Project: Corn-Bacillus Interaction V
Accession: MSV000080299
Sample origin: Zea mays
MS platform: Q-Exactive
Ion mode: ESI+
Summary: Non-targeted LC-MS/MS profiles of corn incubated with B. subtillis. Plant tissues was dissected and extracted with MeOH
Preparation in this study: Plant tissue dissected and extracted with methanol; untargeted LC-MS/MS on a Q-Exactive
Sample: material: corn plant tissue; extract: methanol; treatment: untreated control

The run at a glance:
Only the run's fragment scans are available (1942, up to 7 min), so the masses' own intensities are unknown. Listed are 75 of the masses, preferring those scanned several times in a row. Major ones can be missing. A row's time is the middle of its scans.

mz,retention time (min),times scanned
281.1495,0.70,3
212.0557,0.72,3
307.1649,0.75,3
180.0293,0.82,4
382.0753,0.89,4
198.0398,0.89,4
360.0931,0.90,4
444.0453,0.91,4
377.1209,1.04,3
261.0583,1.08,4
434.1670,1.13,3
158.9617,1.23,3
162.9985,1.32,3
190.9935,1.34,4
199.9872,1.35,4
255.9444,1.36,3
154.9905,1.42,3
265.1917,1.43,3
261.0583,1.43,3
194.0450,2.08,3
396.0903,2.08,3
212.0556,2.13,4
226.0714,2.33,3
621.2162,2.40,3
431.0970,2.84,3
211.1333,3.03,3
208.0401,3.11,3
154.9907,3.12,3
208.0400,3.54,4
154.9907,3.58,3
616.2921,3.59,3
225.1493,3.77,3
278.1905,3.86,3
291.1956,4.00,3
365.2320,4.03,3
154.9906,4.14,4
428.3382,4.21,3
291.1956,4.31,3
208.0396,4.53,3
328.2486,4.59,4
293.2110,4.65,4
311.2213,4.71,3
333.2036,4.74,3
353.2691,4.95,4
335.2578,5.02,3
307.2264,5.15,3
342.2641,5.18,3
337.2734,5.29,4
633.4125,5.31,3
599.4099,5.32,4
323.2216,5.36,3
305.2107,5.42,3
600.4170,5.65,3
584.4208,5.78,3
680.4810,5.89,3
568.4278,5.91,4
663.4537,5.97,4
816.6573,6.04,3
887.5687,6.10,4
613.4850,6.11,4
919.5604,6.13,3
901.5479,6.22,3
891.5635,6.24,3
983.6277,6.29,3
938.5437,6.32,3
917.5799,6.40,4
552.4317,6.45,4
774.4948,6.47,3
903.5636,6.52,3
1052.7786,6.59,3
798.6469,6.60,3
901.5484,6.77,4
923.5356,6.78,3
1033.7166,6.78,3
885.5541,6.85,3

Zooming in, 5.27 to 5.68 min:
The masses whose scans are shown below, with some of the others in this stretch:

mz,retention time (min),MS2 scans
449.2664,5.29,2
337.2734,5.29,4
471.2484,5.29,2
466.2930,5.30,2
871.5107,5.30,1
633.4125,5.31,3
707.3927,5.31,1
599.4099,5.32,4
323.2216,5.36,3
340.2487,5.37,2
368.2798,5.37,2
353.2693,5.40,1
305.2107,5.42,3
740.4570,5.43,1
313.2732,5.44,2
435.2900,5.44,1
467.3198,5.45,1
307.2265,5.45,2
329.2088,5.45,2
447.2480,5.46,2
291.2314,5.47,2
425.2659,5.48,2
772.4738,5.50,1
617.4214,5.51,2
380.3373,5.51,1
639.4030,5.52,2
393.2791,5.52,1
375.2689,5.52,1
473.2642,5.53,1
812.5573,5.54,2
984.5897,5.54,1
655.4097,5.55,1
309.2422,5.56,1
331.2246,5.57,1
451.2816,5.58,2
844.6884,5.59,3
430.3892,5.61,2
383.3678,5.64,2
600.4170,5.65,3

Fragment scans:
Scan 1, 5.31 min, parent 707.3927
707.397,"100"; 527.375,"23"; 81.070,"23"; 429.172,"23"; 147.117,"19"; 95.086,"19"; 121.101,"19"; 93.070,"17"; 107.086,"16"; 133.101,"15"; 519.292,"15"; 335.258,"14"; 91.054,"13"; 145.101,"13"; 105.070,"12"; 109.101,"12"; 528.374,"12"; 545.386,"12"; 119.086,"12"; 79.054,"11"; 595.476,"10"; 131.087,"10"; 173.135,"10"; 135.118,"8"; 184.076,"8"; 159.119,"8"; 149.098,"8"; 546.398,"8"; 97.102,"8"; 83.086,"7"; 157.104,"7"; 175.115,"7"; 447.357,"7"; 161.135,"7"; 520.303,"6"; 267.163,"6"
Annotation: By mass alone: 147.117 C11H15+, 145.101 C11H13+, 133.101 C10H13+, 121.101 C9H13+, 119.086 C9H11+, 109.101 C8H13+, 107.086 C8H11+, 105.070 C8H9+, 95.086 C7H11+, 93.070 C7H9+, 91.054 C7H7+, 81.070 C6H9+, 79.054 C6H7+. Possible markers: 91.054 (benzyl or tropylium). Candidate ion formulas, none certain: C45H55O7+ 0.10. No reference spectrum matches.

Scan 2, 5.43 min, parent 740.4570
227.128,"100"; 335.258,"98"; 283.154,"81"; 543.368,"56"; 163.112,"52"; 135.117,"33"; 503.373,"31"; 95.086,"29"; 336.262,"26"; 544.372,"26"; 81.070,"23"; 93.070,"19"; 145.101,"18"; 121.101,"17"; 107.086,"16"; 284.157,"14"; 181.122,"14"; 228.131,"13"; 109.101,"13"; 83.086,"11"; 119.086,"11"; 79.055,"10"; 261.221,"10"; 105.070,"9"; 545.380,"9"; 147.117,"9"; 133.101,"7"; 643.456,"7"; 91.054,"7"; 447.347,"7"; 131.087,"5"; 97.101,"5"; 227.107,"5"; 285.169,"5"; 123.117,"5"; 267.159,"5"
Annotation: Ion formula probably C39H66NO12+. (p = 0.64).
Peak formulas, by exact mass: 79.055 = C6H7+; 81.070 = C6H9+; 83.086 = C6H11+; 91.054 = C7H7+; 93.070 = C7H9+; 95.086 = C7H11+; 97.101 = C7H13+; 105.070 = C8H9+; 107.086 = C8H11+; 109.101 = C8H13+; 119.086 = C9H11+; 121.101 = C9H13+; 123.117 = C9H15+; 133.101 = C10H13+; 135.117 = C10H15+; 145.101 = C11H13+; 147.117 = C11H15+; 163.112 = C11H15O+; 181.122 = C11H17O2+; 227.107 = C15H15O2+; 227.128 = C12H19O4+; 261.221 = C18H29O+; 267.159 = C15H23O4+; 283.154 = C15H23O5+; 285.169 = C15H25O5+; 335.258 = C21H35O3+; 447.347 = C28H47O4+; 503.373 = C31H51O5+; 543.368 = C33H51O6+

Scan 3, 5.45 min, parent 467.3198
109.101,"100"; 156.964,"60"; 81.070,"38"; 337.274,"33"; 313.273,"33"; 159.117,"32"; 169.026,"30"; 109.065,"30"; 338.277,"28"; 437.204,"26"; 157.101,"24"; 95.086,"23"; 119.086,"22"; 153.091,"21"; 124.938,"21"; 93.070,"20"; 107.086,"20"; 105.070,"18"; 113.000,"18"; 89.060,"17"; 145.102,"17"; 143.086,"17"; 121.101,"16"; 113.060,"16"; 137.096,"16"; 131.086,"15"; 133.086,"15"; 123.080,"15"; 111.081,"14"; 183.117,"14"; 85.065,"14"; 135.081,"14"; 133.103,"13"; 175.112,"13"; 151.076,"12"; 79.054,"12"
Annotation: Ion formula probably C27H47O4S+. (p = 0.86).
Peak formulas, by exact mass: 79.054 = C6H7+; 81.070 = C6H9+; 85.065 = C5H9O+; 93.070 = C7H9+; 95.086 = C7H11+; 105.070 = C8H9+; 107.086 = C8H11+; 109.065 = C7H9O+; 109.101 = C8H13+; 111.081 = C7H11O+; 113.060 = C6H9O2+; 119.086 = C9H11+; 121.101 = C9H13+; 123.080 = C8H11O+; 131.086 = C10H11+; 135.081 = C9H11O+; 137.096 = C9H13O+; 143.086 = C11H11+; 145.102 = C11H13+; 151.076 = C9H11O2+; 153.091 = C9H13O2+; 157.101 = C12H13+; 159.117 = C12H15+; 175.112 = C12H15O+; 183.117 = C14H15+; 313.273 = C19H37O3+; 337.274 = C21H37O3+
Structure candidates for C27H46O4S [M+H]+, most likely first: cholesterol sulfate, CC(C)CCCC(C)C1CCC2C3CC=C4CC(OS(=O)(=O)O)CCC4(C)C3CCC12C, p=0.26; 5a-cholest-7-en-3b-ol sulfate, CC(C)CCCC(C)C1CCC2C3=CCC4CC(OS(=O)(=O)O)CCC4(C)C3CCC21C, p=0.03; not listed, p=0.71

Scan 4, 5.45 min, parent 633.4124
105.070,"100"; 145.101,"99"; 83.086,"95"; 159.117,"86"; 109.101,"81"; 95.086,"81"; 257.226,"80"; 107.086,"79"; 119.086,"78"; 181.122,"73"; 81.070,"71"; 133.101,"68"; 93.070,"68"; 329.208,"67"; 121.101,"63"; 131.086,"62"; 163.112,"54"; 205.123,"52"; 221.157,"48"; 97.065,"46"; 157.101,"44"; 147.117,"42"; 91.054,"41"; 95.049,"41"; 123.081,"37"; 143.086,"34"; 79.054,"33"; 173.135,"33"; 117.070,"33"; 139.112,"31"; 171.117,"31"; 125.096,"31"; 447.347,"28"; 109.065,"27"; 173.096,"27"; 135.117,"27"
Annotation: By mass alone: 171.117 C13H15+, 163.112 C11H15O+, 159.117 C12H15+, 157.101 C12H13+, 147.117 C11H15+, 145.101 C11H13+, 143.086 C11H11+, 139.112 C9H15O+, 135.117 C10H15+, 133.101 C10H13+, 131.086 C10H11+, 125.096 C8H13O+, 123.081 C8H11O+, 121.101 C9H13+, 119.086 C9H11+, 117.070 C9H9+, 109.101 C8H13+, 109.065 C7H9O+, 107.086 C8H11+, 105.070 C8H9+, 97.065 C6H9O+, 95.086 C7H11+, 95.049 C6H7O+, 93.070 C7H9+, 91.054 C7H7+, 83.086 C6H11+, 81.070 C6H9+, 79.054 C6H7+. Possible markers: 91.054 (benzyl or tropylium). Candidate ion formulas, none certain: C35H57N2O8+ 0.31. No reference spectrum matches.

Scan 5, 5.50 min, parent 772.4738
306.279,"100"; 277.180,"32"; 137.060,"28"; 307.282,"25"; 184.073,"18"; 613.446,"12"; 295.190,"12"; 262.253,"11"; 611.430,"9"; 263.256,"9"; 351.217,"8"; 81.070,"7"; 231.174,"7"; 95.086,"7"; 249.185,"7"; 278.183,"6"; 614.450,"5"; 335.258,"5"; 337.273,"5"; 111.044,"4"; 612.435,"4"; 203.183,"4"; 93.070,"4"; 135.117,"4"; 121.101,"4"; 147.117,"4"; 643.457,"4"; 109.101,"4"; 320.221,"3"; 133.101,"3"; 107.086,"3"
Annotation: By mass alone: 95.086 C7H11+, 81.070 C6H9+. No formula scored well. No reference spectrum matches.

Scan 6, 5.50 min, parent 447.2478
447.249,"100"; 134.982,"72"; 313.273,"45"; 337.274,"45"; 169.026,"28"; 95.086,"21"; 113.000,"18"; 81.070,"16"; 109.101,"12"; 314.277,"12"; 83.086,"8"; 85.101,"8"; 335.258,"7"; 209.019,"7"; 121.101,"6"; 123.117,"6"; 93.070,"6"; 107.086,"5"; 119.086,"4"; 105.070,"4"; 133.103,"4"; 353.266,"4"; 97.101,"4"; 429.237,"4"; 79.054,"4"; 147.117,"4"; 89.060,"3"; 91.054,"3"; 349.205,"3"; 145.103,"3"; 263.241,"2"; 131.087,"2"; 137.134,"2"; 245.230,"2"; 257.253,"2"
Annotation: Tentatively CCCCCCCCCCCCCCCC(=O)OCC(O)COP(=O)(O)OC or a related isomer (C20H41O7P, [M+Na]+). (p = 0.52).
Peak formulas, by exact mass: 79.054 = C6H7+; 81.070 = C6H9+; 83.086 = C6H11+; 85.101 = C6H13+; 89.060 = C4H9O2+; 91.054 = C7H7+; 93.070 = C7H9+; 95.086 = C7H11+; 97.101 = C7H13+; 105.070 = C8H9+; 107.086 = C8H11+; 109.101 = C8H13+; 119.086 = C9H11+; 121.101 = C9H13+; 123.117 = C9H15+; 134.982 = CH5NaO4P+; 147.117 = C11H15+; 209.019 = C4H11NaO6P+; 313.273 = C19H37O3+; 353.266 = C19H38NaO4+; 429.237 = C20H39NaO6P+; 447.249 = C20H41NaO7P+ (precursor)
Structure candidates for C20H41O7P [M+Na]+, most likely first: CCCCCCCCCCCCCCCC(=O)OCC(O)COP(=O)(O)OC, p=0.41; CCCCCCCCCCCCCCCC(=O)OC(CO)COP(=O)(O)OC (in silico), p=0.03; not listed, p=0.56

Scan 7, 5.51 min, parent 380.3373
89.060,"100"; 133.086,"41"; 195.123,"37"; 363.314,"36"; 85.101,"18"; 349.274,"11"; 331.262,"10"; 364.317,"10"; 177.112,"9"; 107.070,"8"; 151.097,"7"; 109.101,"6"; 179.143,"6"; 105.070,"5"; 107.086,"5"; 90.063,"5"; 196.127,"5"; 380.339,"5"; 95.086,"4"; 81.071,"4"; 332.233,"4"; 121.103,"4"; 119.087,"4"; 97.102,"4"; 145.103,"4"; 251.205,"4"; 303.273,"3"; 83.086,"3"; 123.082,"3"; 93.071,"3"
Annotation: [M+NH4]+ of C20H42O5; probably 3,6,9,12-Tetraoxatetracosan-1-ol, CCCCCCCCCCCCOCCOCCOCCOCCO or a near isomer. (p = 0.79). Likely class: Organooxygen compounds.
Peak formulas, by exact mass: 81.071 = C6H9+; 85.101 = C6H13+; 95.086 = C7H11+; 105.070 = C8H9+; 107.070 = C4H11O3+; 107.086 = C8H11+; 109.101 = C8H13+; 151.097 = C6H15O4+; 179.143 = C12H19O+; 195.123 = C8H19O5+; 380.339 = C20H46NO5+ (precursor)

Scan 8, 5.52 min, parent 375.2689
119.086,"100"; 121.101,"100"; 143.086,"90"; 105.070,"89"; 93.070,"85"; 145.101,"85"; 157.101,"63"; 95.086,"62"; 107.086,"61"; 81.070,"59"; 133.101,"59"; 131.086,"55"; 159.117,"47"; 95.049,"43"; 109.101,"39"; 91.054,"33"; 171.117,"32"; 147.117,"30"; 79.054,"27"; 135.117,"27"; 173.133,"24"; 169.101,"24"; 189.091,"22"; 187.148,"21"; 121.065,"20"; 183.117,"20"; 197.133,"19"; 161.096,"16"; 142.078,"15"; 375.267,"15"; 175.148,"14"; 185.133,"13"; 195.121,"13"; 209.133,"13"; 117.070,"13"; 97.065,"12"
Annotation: Ion formula probably C27H35O+. (p = 0.74).
Peak formulas, by exact mass: 79.054 = C6H7+; 81.070 = C6H9+; 91.054 = C7H7+; 93.070 = C7H9+; 95.049 = C6H7O+; 95.086 = C7H11+; 97.065 = C6H9O+; 105.070 = C8H9+; 107.086 = C8H11+; 109.101 = C8H13+; 117.070 = C9H9+; 119.086 = C9H11+; 121.065 = C8H9O+; 121.101 = C9H13+; 131.086 = C10H11+; 133.101 = C10H13+; 135.117 = C10H15+; 142.078 = C11H10+•; 143.086 = C11H11+; 145.101 = C11H13+; 147.117 = C11H15+; 157.101 = C12H13+; 159.117 = C12H15+; 161.096 = C11H13O+; 169.101 = C13H13+; 171.117 = C13H15+; 173.133 = C13H17+; 175.148 = C13H19+; 183.117 = C14H15+; 185.133 = C14H17+; 187.148 = C14H19+; 197.133 = C15H17+; 209.133 = C16H17+; 375.267 = C27H35O+ (precursor)
Structure candidates, most likely first: 3-hydroxy-10'-apo-alpha-carotenal, CC(C=CC=O)=CC=CC=C(C)C=CC=C(C)C=CC1C(C)=CC(O)CC1(C)C as [M+H-H2O]+, p=0.13; CC(C=CC=O)=CC=CC=C(C)C=CC=C(C)C=CC1C(C)=CC=CC1(C)C as [M+H]+ (in silico), p=0.09; not listed, p=0.78

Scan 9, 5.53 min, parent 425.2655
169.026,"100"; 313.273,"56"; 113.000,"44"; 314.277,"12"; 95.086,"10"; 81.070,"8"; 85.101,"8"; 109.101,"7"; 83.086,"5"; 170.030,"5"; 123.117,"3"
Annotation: Appears at about the same time as scan 6, and together they fit one molecule, C20H41O7P, as [M+Na]+ there and [M+H]+ here. Tentatively CCCCCCCCCCCCCCCC(=O)OCC(O)COP(=O)(O)OC or a related isomer (C20H41O7P, [M+H]+). (p = 0.62). Likely class: Glycerophospholipids.
Peak formulas, by exact mass: 81.070 = C6H9+; 83.086 = C6H11+; 85.101 = C6H13+; 95.086 = C7H11+; 109.101 = C8H13+; 113.000 = CH6O4P+; 169.026 = C4H10O5P+; 313.273 = C19H37O3+

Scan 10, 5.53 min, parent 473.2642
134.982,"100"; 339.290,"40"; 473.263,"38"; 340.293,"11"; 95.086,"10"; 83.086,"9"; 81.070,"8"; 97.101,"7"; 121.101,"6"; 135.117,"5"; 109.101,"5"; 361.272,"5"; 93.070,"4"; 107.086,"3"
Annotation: Tentatively CCCCCCCCC=CCCCCCCCC(=O)OCC(O)COP(=O)(O)OC or a related isomer (C22H43O7P, [M+Na]+). (p = 0.52).
Peak formulas, by exact mass: 81.070 = C6H9+; 83.086 = C6H11+; 93.070 = C7H9+; 95.086 = C7H11+; 97.101 = C7H13+; 109.101 = C8H13+; 121.101 = C9H13+; 134.982 = CH5NaO4P+; 135.117 = C10H15+; 339.290 = C21H39O3+; 361.272 = C21H38NaO3+; 473.263 = C22H43NaO7P+ (precursor)
Structure candidates for C22H43O7P [M+Na]+, most likely first: CCCCCCCCC=CCCCCCCCC(=O)OCC(O)COP(=O)(O)OC, p=0.36; CCCCCCCCC=CCCCCCCCC(=O)OC(CO)COP(=O)(O)OC, p=0.16; not listed, p=0.48

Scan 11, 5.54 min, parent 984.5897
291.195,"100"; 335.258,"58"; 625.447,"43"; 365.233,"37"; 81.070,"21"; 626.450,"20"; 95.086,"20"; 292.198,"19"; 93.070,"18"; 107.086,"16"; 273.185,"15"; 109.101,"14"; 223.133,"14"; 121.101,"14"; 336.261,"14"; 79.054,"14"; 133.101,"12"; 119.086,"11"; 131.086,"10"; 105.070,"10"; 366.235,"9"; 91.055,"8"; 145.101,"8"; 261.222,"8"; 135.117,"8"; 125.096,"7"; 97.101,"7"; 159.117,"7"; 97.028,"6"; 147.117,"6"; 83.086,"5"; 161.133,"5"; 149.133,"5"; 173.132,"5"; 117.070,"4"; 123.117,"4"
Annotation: By mass alone: 159.117 C12H15+, 147.117 C11H15+, 145.101 C11H13+, 135.117 C10H15+, 133.101 C10H13+, 131.086 C10H11+, 125.096 C8H13O+, 121.101 C9H13+, 119.086 C9H11+, 109.101 C8H13+, 107.086 C8H11+, 105.070 C8H9+, 97.101 C7H13+, 97.028 C5H5O2+, 95.086 C7H11+, 93.070 C7H9+, 83.086 C6H11+, 81.070 C6H9+, 79.054 C6H7+. No formula scored well. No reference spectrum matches.

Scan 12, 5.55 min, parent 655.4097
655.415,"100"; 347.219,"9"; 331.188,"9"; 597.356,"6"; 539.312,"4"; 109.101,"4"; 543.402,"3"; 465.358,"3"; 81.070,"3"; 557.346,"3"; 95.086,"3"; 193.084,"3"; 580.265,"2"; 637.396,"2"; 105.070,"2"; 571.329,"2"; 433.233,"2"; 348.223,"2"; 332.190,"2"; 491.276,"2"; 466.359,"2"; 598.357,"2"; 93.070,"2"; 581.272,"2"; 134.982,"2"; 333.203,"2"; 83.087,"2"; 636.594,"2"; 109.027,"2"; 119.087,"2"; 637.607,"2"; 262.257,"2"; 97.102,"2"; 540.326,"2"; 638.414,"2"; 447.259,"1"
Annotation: By mass alone: 109.101 C8H13+, 105.070 C8H9+, 95.086 C7H11+, 93.070 C7H9+, 81.070 C6H9+. Candidate ion formulas, none certain: C34H60N2O8P+ 0.23. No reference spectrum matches.

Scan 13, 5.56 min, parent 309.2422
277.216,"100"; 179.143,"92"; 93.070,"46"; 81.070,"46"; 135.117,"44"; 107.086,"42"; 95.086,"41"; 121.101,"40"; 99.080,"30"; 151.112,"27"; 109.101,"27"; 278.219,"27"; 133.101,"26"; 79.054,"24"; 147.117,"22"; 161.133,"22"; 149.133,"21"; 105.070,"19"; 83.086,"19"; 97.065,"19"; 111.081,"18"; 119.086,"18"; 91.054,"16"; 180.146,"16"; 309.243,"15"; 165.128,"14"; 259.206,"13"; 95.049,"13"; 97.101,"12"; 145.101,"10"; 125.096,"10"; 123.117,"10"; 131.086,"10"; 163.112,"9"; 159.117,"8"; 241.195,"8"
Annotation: Likely the lipid FA 18:3;O methyl ester (C19H32O3, [M+H]+). (p = 0.73).
Peak formulas, by exact mass: 79.054 = C6H7+; 81.070 = C6H9+; 83.086 = C6H11+; 91.054 = C7H7+; 93.070 = C7H9+; 95.049 = C6H7O+; 95.086 = C7H11+; 97.065 = C6H9O+; 97.101 = C7H13+; 99.080 = C6H11O+; 105.070 = C8H9+; 107.086 = C8H11+; 109.101 = C8H13+; 111.081 = C7H11O+; 119.086 = C9H11+; 121.101 = C9H13+; 123.117 = C9H15+; 125.096 = C8H13O+; 131.086 = C10H11+; 133.101 = C10H13+; 135.117 = C10H15+; 145.101 = C11H13+; 147.117 = C11H15+; 149.133 = C11H17+; 151.112 = C10H15O+; 159.117 = C12H15+; 161.133 = C12H17+; 163.112 = C11H15O+; 165.128 = C11H17O+; 179.143 = C12H19O+; 241.195 = C18H25+; 259.206 = C18H27O+; 277.216 = C18H29O2+; 309.243 = C19H33O3+ (precursor)

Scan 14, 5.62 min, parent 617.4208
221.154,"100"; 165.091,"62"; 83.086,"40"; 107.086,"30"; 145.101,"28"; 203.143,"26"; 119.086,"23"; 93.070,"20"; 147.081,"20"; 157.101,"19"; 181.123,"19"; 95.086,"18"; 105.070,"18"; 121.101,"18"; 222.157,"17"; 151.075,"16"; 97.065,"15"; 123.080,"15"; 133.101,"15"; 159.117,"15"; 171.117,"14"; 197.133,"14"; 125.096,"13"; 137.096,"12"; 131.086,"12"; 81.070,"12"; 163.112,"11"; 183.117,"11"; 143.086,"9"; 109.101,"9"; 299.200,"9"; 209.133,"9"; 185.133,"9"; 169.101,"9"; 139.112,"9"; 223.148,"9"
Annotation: Ion formula probably C40H57O5+. (p = 0.88).
Peak formulas, by exact mass: 81.070 = C6H9+; 83.086 = C6H11+; 93.070 = C7H9+; 95.086 = C7H11+; 97.065 = C6H9O+; 105.070 = C8H9+; 107.086 = C8H11+; 109.101 = C8H13+; 119.086 = C9H11+; 121.101 = C9H13+; 123.080 = C8H11O+; 125.096 = C8H13O+; 131.086 = C10H11+; 133.101 = C10H13+; 137.096 = C9H13O+; 139.112 = C9H15O+; 143.086 = C11H11+; 145.101 = C11H13+; 147.081 = C10H11O+; 151.075 = C9H11O2+; 157.101 = C12H13+; 159.117 = C12H15+; 163.112 = C11H15O+; 165.091 = C10H13O2+; 169.101 = C13H13+; 171.117 = C13H15+; 181.123 = C11H17O2+; 183.117 = C14H15+; 185.133 = C14H17+; 197.133 = C15H17+; 203.143 = C14H19O+; 209.133 = C16H17+; 221.154 = C14H21O2+; 223.148 = C17H19+; 299.200 = C20H27O2+

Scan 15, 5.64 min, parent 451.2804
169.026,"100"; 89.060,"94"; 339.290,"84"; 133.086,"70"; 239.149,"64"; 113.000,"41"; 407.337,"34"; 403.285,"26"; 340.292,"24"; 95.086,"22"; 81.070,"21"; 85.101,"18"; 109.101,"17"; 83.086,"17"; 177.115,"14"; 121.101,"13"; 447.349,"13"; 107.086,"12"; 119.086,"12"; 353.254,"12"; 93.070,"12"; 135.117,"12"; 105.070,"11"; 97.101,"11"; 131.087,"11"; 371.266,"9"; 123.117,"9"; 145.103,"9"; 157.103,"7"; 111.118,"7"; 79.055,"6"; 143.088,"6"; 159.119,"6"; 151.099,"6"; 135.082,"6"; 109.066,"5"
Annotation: Elutes with scan 10, and the two masses fit one molecule, C22H43O7P, as [M+Na]+ there and [M+H]+ here. The ion is then C22H44O7P+.
Peak formulas, by exact mass: 79.055 = C6H7+; 81.070 = C6H9+; 83.086 = C6H11+; 85.101 = C6H13+; 89.060 = C4H9O2+; 93.070 = C7H9+; 95.086 = C7H11+; 97.101 = C7H13+; 105.070 = C8H9+; 107.086 = C8H11+; 109.101 = C8H13+; 113.000 = CH6O4P+; 119.086 = C9H11+; 121.101 = C9H13+; 123.117 = C9H15+; 133.086 = C6H13O3+; 135.117 = C10H15+; 169.026 = C4H10O5P+; 339.290 = C21H39O3+
Structure candidates for C22H43O7P [M+H]+, most likely first: CCCCCCCCC=CCCCCCCCC(=O)OCC(O)COP(=O)(O)OC, p=0.21; CCCCCCCCC=CCCCCCCCC(=O)OC(CO)COP(=O)(O)OC, p=0.03; not listed, p=0.76

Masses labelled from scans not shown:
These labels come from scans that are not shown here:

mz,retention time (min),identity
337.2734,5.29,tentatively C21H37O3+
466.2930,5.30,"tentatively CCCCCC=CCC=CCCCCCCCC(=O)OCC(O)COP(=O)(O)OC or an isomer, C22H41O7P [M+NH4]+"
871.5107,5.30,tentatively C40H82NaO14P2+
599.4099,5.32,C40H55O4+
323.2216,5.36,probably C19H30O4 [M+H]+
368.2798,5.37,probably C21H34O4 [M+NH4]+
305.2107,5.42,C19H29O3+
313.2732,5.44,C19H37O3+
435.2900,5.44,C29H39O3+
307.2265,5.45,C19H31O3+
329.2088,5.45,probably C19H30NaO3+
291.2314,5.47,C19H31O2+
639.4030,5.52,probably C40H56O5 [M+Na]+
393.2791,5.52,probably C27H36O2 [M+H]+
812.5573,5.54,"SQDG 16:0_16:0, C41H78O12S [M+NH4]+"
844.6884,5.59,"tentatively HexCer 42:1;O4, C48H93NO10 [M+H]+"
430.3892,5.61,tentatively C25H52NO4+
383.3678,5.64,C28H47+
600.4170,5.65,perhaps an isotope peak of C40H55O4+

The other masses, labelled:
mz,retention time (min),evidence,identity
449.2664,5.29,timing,probably [M+H]+ of the molecule that gives 466.2930 (tentatively CCCCCC=CCC=CCCCCCCCC(=O)OCC(O)COP(=O)(O)OC or an isomer)
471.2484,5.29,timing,probably [M+Na]+ of the molecule that gives 466.2930 (tentatively CCCCCC=CCC=CCCCCCCCC(=O)OCC(O)COP(=O)(O)OC or an isomer)
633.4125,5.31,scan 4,unlabelled
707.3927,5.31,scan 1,unlabelled
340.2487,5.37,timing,probably [M+NH4]+ of the molecule that gives 323.2216 (C19H30O4)
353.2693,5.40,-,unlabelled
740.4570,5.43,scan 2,tentatively C39H66NO12+
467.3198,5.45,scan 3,tentatively C27H47O4S+
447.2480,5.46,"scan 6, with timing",probably [M+Na]+ of the molecule that gives 425.2659 (tentatively CCCCCCCCCCCCCCCC(=O)OCC(O)COP(=O)(O)OC or an isomer)
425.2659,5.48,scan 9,"tentatively CCCCCCCCCCCCCCCC(=O)OCC(O)COP(=O)(O)OC or an isomer, C20H41O7P [M+H]+"
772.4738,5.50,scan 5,unlabelled
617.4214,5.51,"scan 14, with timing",probably [M+H]+ of the molecule that gives 639.4030 (C40H56O5)
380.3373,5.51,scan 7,"likely 3,6,9,12-Tetraoxatetracosan-1-ol or an isomer, C20H42O5 [M+NH4]+, usually a lab contaminant"
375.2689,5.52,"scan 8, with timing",probably [M+H-H2O]+ of the molecule that gives 393.2791 (C27H36O2)
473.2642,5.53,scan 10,"tentatively CCCCCCCCC=CCCCCCCCC(=O)OCC(O)COP(=O)(O)OC or an isomer, C22H43O7P [M+Na]+"
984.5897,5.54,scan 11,unlabelled
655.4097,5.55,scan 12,unlabelled
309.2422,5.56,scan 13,"likely FA 18:3;O methyl ester, C19H32O3 [M+H]+"
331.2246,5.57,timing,probably [M+Na]+ of the molecule that gives 309.2422 (likely FA 18:3;O methyl ester)
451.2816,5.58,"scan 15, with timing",probably [M+H]+ of the molecule that gives 473.2642 (tentatively CCCCCCCCC=CCCCCCCCC(=O)OCC(O)COP(=O)(O)OC or an isomer)

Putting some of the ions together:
- At 5.30 min, 3 masses probably come from one molecule, tentatively CCCCCC=CCC=CCCCCCCCC(=O)OCC(O)COP(=O)(O)OC or an isomer (C22H41O7P): 466.2930 [M+NH4]+, 449.2664 [M+H]+ and 471.2484 [M+Na]+.
- At 5.36 min, 2 masses probably come from one molecule, C19H30O4: 323.2216 [M+H]+ and 340.2487 [M+NH4]+.
- At 5.48 min, 2 masses probably come from one molecule, tentatively CCCCCCCCCCCCCCCC(=O)OCC(O)COP(=O)(O)OC or an isomer (C20H41O7P): 425.2659 [M+H]+ and 447.2480 [M+Na]+.
- At 5.52 min, 2 masses probably come from one molecule, C40H56O5: 639.4030 [M+Na]+ and 617.4214 [M+H]+.
- At 5.52 min, 2 masses probably come from one molecule, C27H36O2: 393.2791 [M+H]+ and 375.2689 [M+H-H2O]+.
- At 5.53 min, 2 masses probably come from one molecule, tentatively CCCCCCCCC=CCCCCCCCC(=O)OCC(O)COP(=O)(O)OC or an isomer (C22H43O7P): 473.2642 [M+Na]+ and 451.2816 [M+H]+.
- At 5.56 min, 2 masses probably come from one molecule, likely FA 18:3;O methyl ester (C19H32O3): 309.2422 [M+H]+ and 331.2246 [M+Na]+.